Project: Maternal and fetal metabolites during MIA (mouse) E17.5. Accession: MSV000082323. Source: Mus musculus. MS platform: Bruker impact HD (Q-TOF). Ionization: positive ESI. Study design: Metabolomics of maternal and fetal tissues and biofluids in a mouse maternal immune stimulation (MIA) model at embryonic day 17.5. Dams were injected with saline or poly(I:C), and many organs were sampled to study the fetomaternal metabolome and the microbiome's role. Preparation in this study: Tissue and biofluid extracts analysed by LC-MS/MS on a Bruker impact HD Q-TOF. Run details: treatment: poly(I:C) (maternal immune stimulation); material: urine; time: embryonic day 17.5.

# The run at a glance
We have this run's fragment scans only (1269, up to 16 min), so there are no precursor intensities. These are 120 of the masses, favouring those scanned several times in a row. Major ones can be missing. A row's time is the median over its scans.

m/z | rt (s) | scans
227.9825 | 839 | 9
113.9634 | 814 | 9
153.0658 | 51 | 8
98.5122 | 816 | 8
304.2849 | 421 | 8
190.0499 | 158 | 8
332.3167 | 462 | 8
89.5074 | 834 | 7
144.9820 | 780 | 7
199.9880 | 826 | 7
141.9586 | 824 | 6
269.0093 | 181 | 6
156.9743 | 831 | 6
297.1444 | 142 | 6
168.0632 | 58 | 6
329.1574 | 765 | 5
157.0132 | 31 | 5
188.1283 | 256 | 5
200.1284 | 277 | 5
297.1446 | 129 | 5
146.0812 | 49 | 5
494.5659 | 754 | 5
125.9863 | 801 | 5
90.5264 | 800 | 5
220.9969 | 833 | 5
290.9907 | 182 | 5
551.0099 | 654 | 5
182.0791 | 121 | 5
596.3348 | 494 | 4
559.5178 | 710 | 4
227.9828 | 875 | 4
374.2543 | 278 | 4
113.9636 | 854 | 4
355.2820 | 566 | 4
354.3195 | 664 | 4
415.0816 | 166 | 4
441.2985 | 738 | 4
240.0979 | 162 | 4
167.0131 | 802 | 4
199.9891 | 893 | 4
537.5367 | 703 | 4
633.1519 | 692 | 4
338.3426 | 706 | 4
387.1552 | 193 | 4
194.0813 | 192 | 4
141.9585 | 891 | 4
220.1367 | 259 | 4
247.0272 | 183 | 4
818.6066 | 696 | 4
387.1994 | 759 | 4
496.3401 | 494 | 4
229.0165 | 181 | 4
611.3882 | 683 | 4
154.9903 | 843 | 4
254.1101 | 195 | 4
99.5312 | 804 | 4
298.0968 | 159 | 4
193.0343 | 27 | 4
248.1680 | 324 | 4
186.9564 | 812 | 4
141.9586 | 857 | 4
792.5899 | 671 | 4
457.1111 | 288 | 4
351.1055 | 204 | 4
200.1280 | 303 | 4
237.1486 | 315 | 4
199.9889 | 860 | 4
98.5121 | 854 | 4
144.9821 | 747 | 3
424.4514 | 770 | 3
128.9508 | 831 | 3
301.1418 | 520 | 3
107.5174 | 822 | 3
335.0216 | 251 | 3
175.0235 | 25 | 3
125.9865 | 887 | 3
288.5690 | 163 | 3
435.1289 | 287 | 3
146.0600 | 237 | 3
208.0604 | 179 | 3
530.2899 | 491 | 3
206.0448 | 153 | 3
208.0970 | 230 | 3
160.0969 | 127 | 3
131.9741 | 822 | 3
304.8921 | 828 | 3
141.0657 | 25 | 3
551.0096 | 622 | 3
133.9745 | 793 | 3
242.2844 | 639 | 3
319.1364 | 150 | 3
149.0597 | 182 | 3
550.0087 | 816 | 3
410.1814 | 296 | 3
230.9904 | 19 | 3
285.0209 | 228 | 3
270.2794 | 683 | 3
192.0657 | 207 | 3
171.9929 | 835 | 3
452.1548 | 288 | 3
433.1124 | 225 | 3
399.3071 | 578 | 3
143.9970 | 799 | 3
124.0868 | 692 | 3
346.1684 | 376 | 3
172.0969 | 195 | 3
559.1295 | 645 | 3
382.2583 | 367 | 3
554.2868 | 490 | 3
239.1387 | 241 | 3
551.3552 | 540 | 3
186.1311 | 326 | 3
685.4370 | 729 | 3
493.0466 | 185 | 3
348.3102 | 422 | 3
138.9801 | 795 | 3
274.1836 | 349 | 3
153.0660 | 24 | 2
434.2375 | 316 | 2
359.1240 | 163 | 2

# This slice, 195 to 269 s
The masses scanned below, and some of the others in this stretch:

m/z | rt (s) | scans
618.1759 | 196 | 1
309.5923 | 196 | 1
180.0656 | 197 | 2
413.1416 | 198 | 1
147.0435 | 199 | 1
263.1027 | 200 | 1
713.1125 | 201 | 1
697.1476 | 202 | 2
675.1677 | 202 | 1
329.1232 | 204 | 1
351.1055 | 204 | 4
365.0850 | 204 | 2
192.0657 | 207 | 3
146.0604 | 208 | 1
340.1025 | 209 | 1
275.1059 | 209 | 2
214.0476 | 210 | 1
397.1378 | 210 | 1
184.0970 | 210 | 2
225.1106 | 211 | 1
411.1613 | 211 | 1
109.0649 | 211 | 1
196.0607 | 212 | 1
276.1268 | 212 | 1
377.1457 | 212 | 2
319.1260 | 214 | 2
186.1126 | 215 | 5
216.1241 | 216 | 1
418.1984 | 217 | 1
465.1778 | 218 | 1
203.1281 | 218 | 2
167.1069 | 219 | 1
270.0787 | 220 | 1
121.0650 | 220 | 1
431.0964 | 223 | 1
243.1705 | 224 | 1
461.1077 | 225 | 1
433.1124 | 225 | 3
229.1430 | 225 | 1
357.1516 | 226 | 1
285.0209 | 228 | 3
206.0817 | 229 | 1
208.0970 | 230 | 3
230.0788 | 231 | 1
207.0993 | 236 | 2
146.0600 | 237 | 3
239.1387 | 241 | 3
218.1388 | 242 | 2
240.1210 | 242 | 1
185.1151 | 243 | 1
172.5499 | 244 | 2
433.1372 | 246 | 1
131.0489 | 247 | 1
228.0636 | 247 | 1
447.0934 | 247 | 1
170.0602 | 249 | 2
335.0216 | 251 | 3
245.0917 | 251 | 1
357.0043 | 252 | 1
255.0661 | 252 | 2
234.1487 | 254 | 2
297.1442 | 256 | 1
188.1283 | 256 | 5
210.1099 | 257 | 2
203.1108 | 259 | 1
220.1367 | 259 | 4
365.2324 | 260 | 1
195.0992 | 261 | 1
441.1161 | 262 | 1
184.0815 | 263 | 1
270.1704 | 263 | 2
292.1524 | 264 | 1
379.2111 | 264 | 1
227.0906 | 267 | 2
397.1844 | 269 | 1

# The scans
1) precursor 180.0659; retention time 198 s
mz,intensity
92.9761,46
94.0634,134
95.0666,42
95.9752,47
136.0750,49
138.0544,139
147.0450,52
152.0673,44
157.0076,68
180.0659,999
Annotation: Tentatively 4-Acetamidobenzoic acid, CC(=O)Nc1ccc(C(=O)O)cc1 (C9H9NO3, [M+H]+).

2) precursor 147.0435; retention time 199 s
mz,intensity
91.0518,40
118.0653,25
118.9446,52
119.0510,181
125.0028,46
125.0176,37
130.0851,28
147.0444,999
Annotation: Best ion formula, uncertain: C9H7O2+. May be an in-source fragment.

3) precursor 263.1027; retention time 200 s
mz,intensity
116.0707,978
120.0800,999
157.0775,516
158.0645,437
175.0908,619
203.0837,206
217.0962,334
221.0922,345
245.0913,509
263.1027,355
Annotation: Composition C13H15N2O4+; not identified further. (p = 0.92).
Structure candidates for C13H14N2O4 [M+H]+, most likely first: 0.15 CC(=O)N1C(C(=O)O)CC2(O)c3ccccc3NC12 | 0.85 something else
Fragment ions: 116.0707 C5H10NO2+ | 120.0800 C8H10N+ | 217.0962 C12H13N2O2+ loss of CH2O2 | 221.0922 C11H13N2O3+ loss of C2H2O | 245.0913 C13H13N2O3+ loss of H2O | 263.1027 precursor

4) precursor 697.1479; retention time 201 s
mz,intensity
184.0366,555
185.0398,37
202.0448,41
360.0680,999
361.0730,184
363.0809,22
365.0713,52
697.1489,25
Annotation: Best ion formula, uncertain: C30H30N2NaO16+. (p = 0.87).
Fragment ions: 184.0366 C9H7NNaO2+ | 697.1489 precursor

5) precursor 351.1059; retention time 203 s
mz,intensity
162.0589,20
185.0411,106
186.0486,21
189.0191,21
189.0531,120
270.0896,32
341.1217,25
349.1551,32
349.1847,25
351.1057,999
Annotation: Best ion formula, uncertain: C15H20NaO8+. (p = 0.63).
Fragment ions: 185.0411 C6H10NaO5+ | 189.0531 C9H10NaO3+ | 351.1057 precursor

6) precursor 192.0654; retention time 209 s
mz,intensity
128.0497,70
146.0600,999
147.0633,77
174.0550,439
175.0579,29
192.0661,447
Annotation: Composition C10H10NO3+; not identified further. (p = 1.00).
Fragment ions: 128.0497 C9H6N+ loss of CH2O2 + H2O | 146.0600 C9H8NO+ loss of CH2O2 | 174.0550 C10H8NO2+ loss of H2O | 192.0661 precursor

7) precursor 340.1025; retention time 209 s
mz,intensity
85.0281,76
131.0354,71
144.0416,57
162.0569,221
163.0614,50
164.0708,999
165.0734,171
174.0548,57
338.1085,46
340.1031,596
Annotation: Likely formula C15H17NO8 ([M+H]+, ion C15H18NO8+). (p = 0.82).
Structure candidates for C15H17NO8 [M+H]+, most likely first: 0.14 C=CC(=O)Nc1ccc(OC2OC(C(=O)O)C(O)C(O)C2O)cc1 | 0.86 something else
Fragment ions: 85.0281 C4H5O2+ | 164.0708 C9H10NO2+ | 174.0548 C10H8NO2+ | 340.1031 precursor

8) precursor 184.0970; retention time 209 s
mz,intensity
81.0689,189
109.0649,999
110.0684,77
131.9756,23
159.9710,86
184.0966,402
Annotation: Composition C9H14NO3+; not identified further. (p = 0.99).
Fragment ions: 81.0689 C6H9+ | 109.0649 C7H9O+ loss of C2H5NO2 | 184.0966 precursor

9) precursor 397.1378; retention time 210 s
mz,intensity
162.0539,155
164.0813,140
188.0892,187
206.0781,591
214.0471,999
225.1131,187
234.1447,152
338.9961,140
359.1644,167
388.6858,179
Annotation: Unknown.

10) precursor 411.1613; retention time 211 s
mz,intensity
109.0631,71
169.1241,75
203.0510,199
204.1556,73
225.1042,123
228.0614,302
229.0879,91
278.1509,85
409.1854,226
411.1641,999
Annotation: Not annotated.

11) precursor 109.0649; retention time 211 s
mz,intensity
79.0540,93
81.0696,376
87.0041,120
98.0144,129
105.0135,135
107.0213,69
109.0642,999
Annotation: Composition C7H9O+; not identified further. (p = 0.95).
Structure candidates for C7H8O [M+H]+, most likely first: 0.11 4-methylcyclopenta-1,3-diene-1-carbaldehyde, CC1=CC=C(C=O)C1 | 0.06 2,3-bis(ethenyl)cyclopropan-1-one, C=CC1C(=O)C1C=C | 0.05 3-methylhex-2-en-4-ynal, CC#CC(C)=CC=O | 0.78 something else
Fragment ions: 79.0540 C6H7+ loss of CH2O | 81.0696 C6H9+ loss of CO | 109.0642 precursor

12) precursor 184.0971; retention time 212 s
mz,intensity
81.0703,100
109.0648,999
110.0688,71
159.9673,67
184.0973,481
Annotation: Composition C9H14NO3+; not identified further. (p = 0.99).
Fragment ions: 81.0703 C6H9+ | 109.0648 C7H9O+ loss of C2H5NO2 | 184.0973 precursor

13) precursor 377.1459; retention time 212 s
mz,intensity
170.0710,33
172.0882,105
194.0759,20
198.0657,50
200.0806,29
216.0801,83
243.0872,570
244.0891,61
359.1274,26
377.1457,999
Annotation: Level 3: C17H20N4O6 | [M+H]+ | Riboflavin or isomer | n1c2n(CC(O)C(O)C(O)CO)c3cc(C)c(C)cc3nc-2c(=O)[nH]c1=O.
Fragment ions: 198.0657 C11H8N3O+ | 200.0806 C11H10N3O+ | 377.1457 precursor

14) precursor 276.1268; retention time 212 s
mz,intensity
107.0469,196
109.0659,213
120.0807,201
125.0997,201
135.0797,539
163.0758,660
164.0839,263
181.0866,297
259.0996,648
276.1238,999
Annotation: Best ion formula, uncertain: C12H22NO4S+. (p = 0.55).
Fragment ions: 109.0659 C7H9O+ | 120.0807 C8H10N+ | 135.0797 C9H11O+ | 163.0758 C10H11O2+ | 181.0866 C10H13O3+ | 259.0996 C12H19O4S+ loss of NH3 | 276.1238 precursor

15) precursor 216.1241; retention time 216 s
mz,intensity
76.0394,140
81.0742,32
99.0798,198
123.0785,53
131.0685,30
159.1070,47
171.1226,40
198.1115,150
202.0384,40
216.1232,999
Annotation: Best ion formula, uncertain: C10H18NO4+. (p = 0.85).
Fragment ions: 76.0394 C2H6NO2+ | 99.0798 C6H11O+ | 198.1115 C10H16NO3+ loss of H2O | 216.1232 precursor

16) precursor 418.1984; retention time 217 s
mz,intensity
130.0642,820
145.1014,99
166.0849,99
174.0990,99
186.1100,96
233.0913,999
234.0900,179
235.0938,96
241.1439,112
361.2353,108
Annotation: Ranked ion formulas (unconfirmed): C21H28N3O6+, score 0.11.

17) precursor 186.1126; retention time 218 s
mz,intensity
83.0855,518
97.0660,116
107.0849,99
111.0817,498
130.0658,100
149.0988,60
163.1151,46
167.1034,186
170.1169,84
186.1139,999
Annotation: Composition C9H16NO3+; not identified further. (p = 0.97).
Fragment ions: 83.0855 C6H11+ | 97.0660 C6H9O+ loss of C3H7NO2 | 107.0849 C8H11+ loss of CH5NO3 | 111.0817 C7H11O+ loss of C2H5NO2 | 186.1139 precursor

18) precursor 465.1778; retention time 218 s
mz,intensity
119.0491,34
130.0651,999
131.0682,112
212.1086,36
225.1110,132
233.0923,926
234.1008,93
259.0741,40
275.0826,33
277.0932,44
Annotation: Composition C24H25N4O6+; not identified further. (p = 1.00).
Fragment ions: 130.0651 C9H8N+ | 225.1110 C12H17O4+ | 233.0923 C12H13N2O3+ | 234.1008 C15H12N3+ | 277.0932 C12H13N4O4+

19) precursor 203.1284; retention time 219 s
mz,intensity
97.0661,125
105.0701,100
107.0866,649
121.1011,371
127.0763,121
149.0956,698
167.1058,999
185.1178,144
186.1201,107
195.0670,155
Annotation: Likely formula C10H18O4 ([M+H]+, ion C10H19O4+). (p = 0.71).
Fragment ions: 97.0661 C6H9O+ | 105.0701 C8H9+ | 107.0866 C8H11+ | 121.1011 C9H13+ | 127.0763 C7H11O2+ loss of C3H8O2 | 149.0956 C10H13O+ loss of 3 H2O | 167.1058 C10H15O2+ loss of 2 H2O | 185.1178 C10H17O3+ loss of H2O

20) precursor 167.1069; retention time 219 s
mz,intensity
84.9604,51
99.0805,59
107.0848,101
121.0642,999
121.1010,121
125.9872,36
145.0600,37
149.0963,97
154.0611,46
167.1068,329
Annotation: Appears at about the same time as scan 19, and together they fit one molecule, C10H18O4, as [M+H]+ there and [M+H-2H2O]+ here. The ion is then C10H15O2+.
Fragment ions: 99.0805 C6H11O+ loss of C4H4O | 107.0848 C8H11+ loss of C2H4O2 | 121.0642 C8H9O+ loss of C2H6O | 121.1010 C9H13+ loss of CH2O2 | 149.0963 C10H13O+ loss of H2O | 167.1068 precursor

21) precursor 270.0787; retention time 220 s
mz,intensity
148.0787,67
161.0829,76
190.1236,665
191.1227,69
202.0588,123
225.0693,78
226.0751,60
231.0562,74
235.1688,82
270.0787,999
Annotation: Ranked ion formulas (unconfirmed): C12H16NO4S+, score 0.20.

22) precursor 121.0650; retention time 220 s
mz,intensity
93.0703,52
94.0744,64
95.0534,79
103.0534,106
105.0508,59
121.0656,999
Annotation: Composition C8H9O+; not identified further.

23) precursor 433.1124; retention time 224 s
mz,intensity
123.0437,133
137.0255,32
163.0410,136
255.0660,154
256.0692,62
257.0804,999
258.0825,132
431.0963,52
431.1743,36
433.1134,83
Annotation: Composition C21H21O10+; not identified further. (p = 1.00).
Fragment ions: 123.0437 C7H7O2+ | 255.0660 C15H11O4+ | 257.0804 C15H13O4+ | 433.1134 precursor

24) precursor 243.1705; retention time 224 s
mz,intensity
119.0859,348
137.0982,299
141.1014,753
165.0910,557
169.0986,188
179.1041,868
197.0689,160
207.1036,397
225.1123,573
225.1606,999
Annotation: Likely formula C12H22N2O3 ([M+H]+, ion C12H23N2O3+).

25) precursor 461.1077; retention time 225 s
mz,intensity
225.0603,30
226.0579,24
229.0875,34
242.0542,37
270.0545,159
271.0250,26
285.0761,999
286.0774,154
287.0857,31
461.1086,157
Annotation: Likely formula C22H20O11 ([M+H]+, ion C22H21O11+). (p = 0.94).
Fragment ions: 285.0761 C16H13O5+ | 461.1086 precursor

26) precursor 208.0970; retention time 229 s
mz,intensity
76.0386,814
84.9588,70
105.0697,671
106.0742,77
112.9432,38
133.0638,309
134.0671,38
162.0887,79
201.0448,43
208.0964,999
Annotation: Putatively Phenylpropionylglycine (C11H13NO3, [M+H]+): O=C(O)CNC(=O)CCc1ccccc1.
Fragment ions: 76.0386 C2H6NO2+ | 105.0697 C8H9+ (*CCc1ccccc1) | 133.0638 C9H9O+ (*C(=O)CCc1ccccc1) | 208.0964 precursor

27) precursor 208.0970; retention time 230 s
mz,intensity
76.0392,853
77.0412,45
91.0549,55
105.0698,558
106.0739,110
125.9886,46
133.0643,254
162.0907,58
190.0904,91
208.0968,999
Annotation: C11H13NO3, seen as [M+H]+; assigned to Phenylpropionylglycine, O=C(O)CNC(=O)CCc1ccccc1. (p = 0.94). Likely class: Carboxylic acids and derivatives.
Structure candidates for C11H13NO3 [M+H]+, most likely first: 0.94 Phenylpropionylglycine, O=C(O)CNC(=O)CCc1ccccc1 | 0.06 something else
Fragment ions: 76.0392 C2H6NO2+ | 91.0549 C7H7+ benzyl/tropylium | 105.0698 C8H9+ (*CCc1ccccc1) | 133.0643 C9H9O+ (*C(=O)CCc1ccccc1) | 162.0907 C10H12NO+ loss of CH2O2 | 208.0968 precursor

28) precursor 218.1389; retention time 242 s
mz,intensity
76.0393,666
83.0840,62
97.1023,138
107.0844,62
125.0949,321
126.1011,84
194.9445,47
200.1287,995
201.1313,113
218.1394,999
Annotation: Composition C10H20NO4+; not identified further. (p = 1.00).
Fragment ions: 76.0393 C2H6NO2+ | 97.1023 C7H13+ | 107.0844 C8H11+ | 125.0949 C8H13O+ loss of C2H7NO3 | 200.1287 C10H18NO3+ loss of H2O | 218.1394 precursor

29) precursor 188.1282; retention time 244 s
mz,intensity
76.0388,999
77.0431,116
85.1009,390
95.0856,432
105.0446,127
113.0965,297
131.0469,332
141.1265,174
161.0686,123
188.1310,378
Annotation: Likely formula C9H17NO3 ([M+H]+, ion C9H18NO3+). (p = 0.91).
Structure candidates for C9H17NO3 [M+H]+, most likely first: 0.08 N-Heptanoylglycine, CCCCCCC(=O)NCC(=O)O | 0.03 4-methylhexanoylglycine, CCC(C)CCC(=O)NCC(=O)O | 0.89 something else
Fragment ions: 76.0388 C2H6NO2+ | 85.1009 C6H13+ | 95.0856 C7H11+ loss of C2H7NO3 | 113.0965 C7H13O+ loss of C2H5NO2

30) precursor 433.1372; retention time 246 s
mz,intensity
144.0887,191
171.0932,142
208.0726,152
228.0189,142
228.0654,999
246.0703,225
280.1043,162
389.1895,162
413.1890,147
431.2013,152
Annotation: Likely formula C11H11NO3 ([2M+Na]+, ion C22H22N2NaO6+). This ion alone may not settle the call. (p = 0.71).
Fragment ions: 208.0726 C12H11NNaO+ | 228.0654 C13H10NO3+

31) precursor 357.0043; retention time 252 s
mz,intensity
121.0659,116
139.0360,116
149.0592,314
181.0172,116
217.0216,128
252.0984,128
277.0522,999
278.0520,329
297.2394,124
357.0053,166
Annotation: Composition C15H10NaO7S+; not identified further. This ion alone may not settle the call. Much of the strong signal is not assigned to this ion.

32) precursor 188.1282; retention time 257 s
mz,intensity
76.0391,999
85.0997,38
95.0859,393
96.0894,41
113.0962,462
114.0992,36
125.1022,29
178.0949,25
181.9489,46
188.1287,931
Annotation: Likely formula C9H17NO3 ([M+H]+, ion C9H18NO3+). (p = 0.98).
Structure candidates for C9H17NO3 [M+H]+, most likely first: 0.08 N-Heptanoylglycine, CCCCCCC(=O)NCC(=O)O | 0.03 4-methylhexanoylglycine, CCC(C)CCC(=O)NCC(=O)O | 0.89 something else
Fragment ions: 76.0391 C2H6NO2+ | 95.0859 C7H11+ loss of C2H7NO3 | 113.0962 C7H13O+ loss of C2H5NO2 | 188.1287 precursor

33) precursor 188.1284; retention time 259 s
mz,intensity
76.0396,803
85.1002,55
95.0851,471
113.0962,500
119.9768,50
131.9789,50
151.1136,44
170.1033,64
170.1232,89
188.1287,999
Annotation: Likely formula C9H17NO3 ([M+H]+, ion C9H18NO3+). (p = 0.97).
Structure candidates for C9H17NO3 [M+H]+, most likely first: 0.08 N-Heptanoylglycine, CCCCCCC(=O)NCC(=O)O | 0.03 4-methylhexanoylglycine, CCC(C)CCC(=O)NCC(=O)O | 0.89 something else
Fragment ions: 76.0396 C2H6NO2+ | 85.1002 C6H13+ | 95.0851 C7H11+ loss of C2H7NO3 | 113.0962 C7H13O+ loss of C2H5NO2 | 188.1287 precursor

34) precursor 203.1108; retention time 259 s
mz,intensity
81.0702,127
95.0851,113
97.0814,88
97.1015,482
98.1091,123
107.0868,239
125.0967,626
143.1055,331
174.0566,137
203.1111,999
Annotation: Best ion formula, uncertain: C10H19O2S+. A better scan would help confirm this. (p = 0.79).
Fragment ions: 81.0702 C6H9+ | 95.0851 C7H11+ | 97.1015 C7H13+ | 107.0868 C8H11+ | 125.0967 C8H13O+ loss of C2H6OS | 143.1055 C8H15O2+ loss of C2H4S | 203.1111 precursor

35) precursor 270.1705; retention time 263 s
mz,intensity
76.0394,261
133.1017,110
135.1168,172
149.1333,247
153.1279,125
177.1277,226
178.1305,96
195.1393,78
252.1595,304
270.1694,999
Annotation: Likely formula C14H23NO4 ([M+H]+, ion C14H24NO4+). (p = 0.86). Likely class: Carboxylic acids and derivatives.
Fragment ions: 76.0394 C2H6NO2+ | 133.1017 C10H13+ | 135.1168 C10H15+ | 149.1333 C11H17+ | 153.1279 C10H17O+ | 177.1277 C12H17O+ loss of C2H7NO3 | 195.1393 C12H19O2+ loss of C2H5NO2 | 252.1595 C14H22NO3+ loss of H2O | 270.1694 precursor

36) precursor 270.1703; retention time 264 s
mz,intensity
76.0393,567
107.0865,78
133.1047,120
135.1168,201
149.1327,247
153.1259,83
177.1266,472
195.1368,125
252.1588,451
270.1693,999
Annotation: Likely formula C14H23NO4 ([M+H]+, ion C14H24NO4+). (p = 0.85).
Fragment ions: 76.0393 C2H6NO2+ | 107.0865 C8H11+ | 135.1168 C10H15+ | 149.1327 C11H17+ | 177.1266 C12H17O+ loss of C2H7NO3 | 195.1368 C12H19O2+ loss of C2H5NO2 | 252.1588 C14H22NO3+ loss of H2O | 270.1693 precursor

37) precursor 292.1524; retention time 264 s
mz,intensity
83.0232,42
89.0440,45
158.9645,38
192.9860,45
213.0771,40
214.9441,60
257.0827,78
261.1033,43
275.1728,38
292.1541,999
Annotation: Elutes with scan 35, and together they fit one molecule, C14H23NO4, as [M+H]+ there and [M+Na]+ here. The ion is then C14H23NNaO4+.

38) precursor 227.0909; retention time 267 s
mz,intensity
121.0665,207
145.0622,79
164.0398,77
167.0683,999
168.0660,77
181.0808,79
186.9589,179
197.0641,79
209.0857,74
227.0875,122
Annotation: Best ion formula, uncertain: C11H15O5+. Much of the strong signal is not assigned to this ion.

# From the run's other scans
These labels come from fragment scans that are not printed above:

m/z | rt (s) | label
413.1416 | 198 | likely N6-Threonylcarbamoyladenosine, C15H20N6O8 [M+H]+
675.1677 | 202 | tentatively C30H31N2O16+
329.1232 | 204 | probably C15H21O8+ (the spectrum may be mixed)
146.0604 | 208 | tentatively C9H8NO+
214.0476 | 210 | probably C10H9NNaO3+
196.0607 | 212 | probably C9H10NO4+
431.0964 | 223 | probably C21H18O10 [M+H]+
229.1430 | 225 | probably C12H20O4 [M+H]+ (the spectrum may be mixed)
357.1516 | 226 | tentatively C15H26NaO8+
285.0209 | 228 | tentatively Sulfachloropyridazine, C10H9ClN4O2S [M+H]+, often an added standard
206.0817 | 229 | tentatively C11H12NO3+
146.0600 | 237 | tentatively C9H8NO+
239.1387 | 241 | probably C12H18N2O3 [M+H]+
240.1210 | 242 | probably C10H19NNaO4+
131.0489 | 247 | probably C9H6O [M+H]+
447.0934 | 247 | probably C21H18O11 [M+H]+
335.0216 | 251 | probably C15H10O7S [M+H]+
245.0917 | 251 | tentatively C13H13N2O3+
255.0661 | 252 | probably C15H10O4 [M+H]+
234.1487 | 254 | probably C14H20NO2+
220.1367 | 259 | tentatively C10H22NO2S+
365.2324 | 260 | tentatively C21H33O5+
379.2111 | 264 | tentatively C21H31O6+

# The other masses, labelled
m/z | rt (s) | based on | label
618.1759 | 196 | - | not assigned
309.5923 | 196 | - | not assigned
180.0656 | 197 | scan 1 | tentatively 4-Acetamidobenzoic acid, C9H9NO3 [M+H]+
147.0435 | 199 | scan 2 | tentatively C9H7O2+
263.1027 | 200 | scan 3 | C13H15N2O4+
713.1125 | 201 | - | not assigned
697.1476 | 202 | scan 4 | tentatively C30H30N2NaO16+
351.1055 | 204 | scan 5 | tentatively C15H20NaO8+
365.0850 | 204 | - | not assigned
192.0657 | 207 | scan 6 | C10H10NO3+
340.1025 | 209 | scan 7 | probably C15H17NO8 [M+H]+
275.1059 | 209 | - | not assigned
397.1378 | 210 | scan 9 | not assigned
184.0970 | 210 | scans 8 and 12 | C9H14NO3+
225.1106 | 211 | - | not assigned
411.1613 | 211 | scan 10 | not assigned
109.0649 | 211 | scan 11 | C7H9O+
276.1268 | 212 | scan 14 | tentatively C12H22NO4S+
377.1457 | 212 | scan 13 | tentatively Riboflavin or an isomer, C17H20N4O6 [M+H]+
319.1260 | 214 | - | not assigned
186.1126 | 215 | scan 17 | C9H16NO3+
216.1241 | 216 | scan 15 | tentatively C10H18NO4+
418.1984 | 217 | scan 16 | not assigned
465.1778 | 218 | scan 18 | C24H25N4O6+
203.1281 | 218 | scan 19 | probably C10H18O4 [M+H]+
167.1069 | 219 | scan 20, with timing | probably [M+H-2H2O]+ of the molecule that gives 203.1281 (C10H18O4)
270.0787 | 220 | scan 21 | not assigned
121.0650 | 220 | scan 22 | probably C8H9O+
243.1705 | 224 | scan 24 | probably C12H22N2O3 [M+H]+
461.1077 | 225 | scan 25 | probably C22H20O11 [M+H]+
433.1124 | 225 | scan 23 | C21H21O10+
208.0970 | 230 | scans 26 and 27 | putatively Phenylpropionylglycine, C11H13NO3 [M+H]+
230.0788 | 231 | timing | probably [M+Na]+ of the molecule that gives 208.0970 (putatively Phenylpropionylglycine)
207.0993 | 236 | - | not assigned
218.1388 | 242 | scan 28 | C10H20NO4+
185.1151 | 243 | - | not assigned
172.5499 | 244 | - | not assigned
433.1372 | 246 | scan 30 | probably C11H11NO3 [2M+Na]+
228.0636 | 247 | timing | probably [M+Na]+ of the molecule that gives 433.1372 (C11H11NO3)
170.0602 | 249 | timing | probably [M+H-2H2O]+ of the molecule that gives 433.1372 (C11H11NO3)
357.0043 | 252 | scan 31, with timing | probably [M+Na]+ of the molecule that gives 335.0216 (C15H10O7S)
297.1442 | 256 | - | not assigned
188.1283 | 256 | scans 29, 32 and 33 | probably C9H17NO3 [M+H]+
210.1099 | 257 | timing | probably [M+Na]+ of the molecule that gives 188.1283 (C9H17NO3)
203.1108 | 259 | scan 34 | tentatively C10H19O2S+
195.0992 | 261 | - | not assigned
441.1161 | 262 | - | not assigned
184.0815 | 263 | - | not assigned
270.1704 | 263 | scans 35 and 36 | probably C14H23NO4 [M+H]+
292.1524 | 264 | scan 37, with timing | probably [M+Na]+ of the molecule that gives 270.1704 (C14H23NO4)
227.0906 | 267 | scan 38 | tentatively C11H15O5+ (the spectrum may be mixed)
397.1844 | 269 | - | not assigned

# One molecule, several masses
- At 218 s, 2 masses probably come from one molecule, C10H18O4: 203.1281 [M+H]+ and 167.1069 [M+H-2H2O]+.
- At 230 s, 2 masses probably come from one molecule, putatively Phenylpropionylglycine (C11H13NO3): 208.0970 [M+H]+ and 230.0788 [M+Na]+.
- At 246 s, 3 masses probably come from one molecule, C11H11NO3: 433.1372 [2M+Na]+, 228.0636 [M+Na]+ and 170.0602 [M+H-2H2O]+.
- At 251 s, 2 masses probably come from one molecule, C15H10O7S: 335.0216 [M+H]+ and 357.0043 [M+Na]+.
- At 256 s, 2 masses probably come from one molecule, C9H17NO3: 188.1283 [M+H]+ and 210.1099 [M+Na]+.
- At 263 s, 2 masses probably come from one molecule, C14H23NO4: 270.1704 [M+H]+ and 292.1524 [M+Na]+.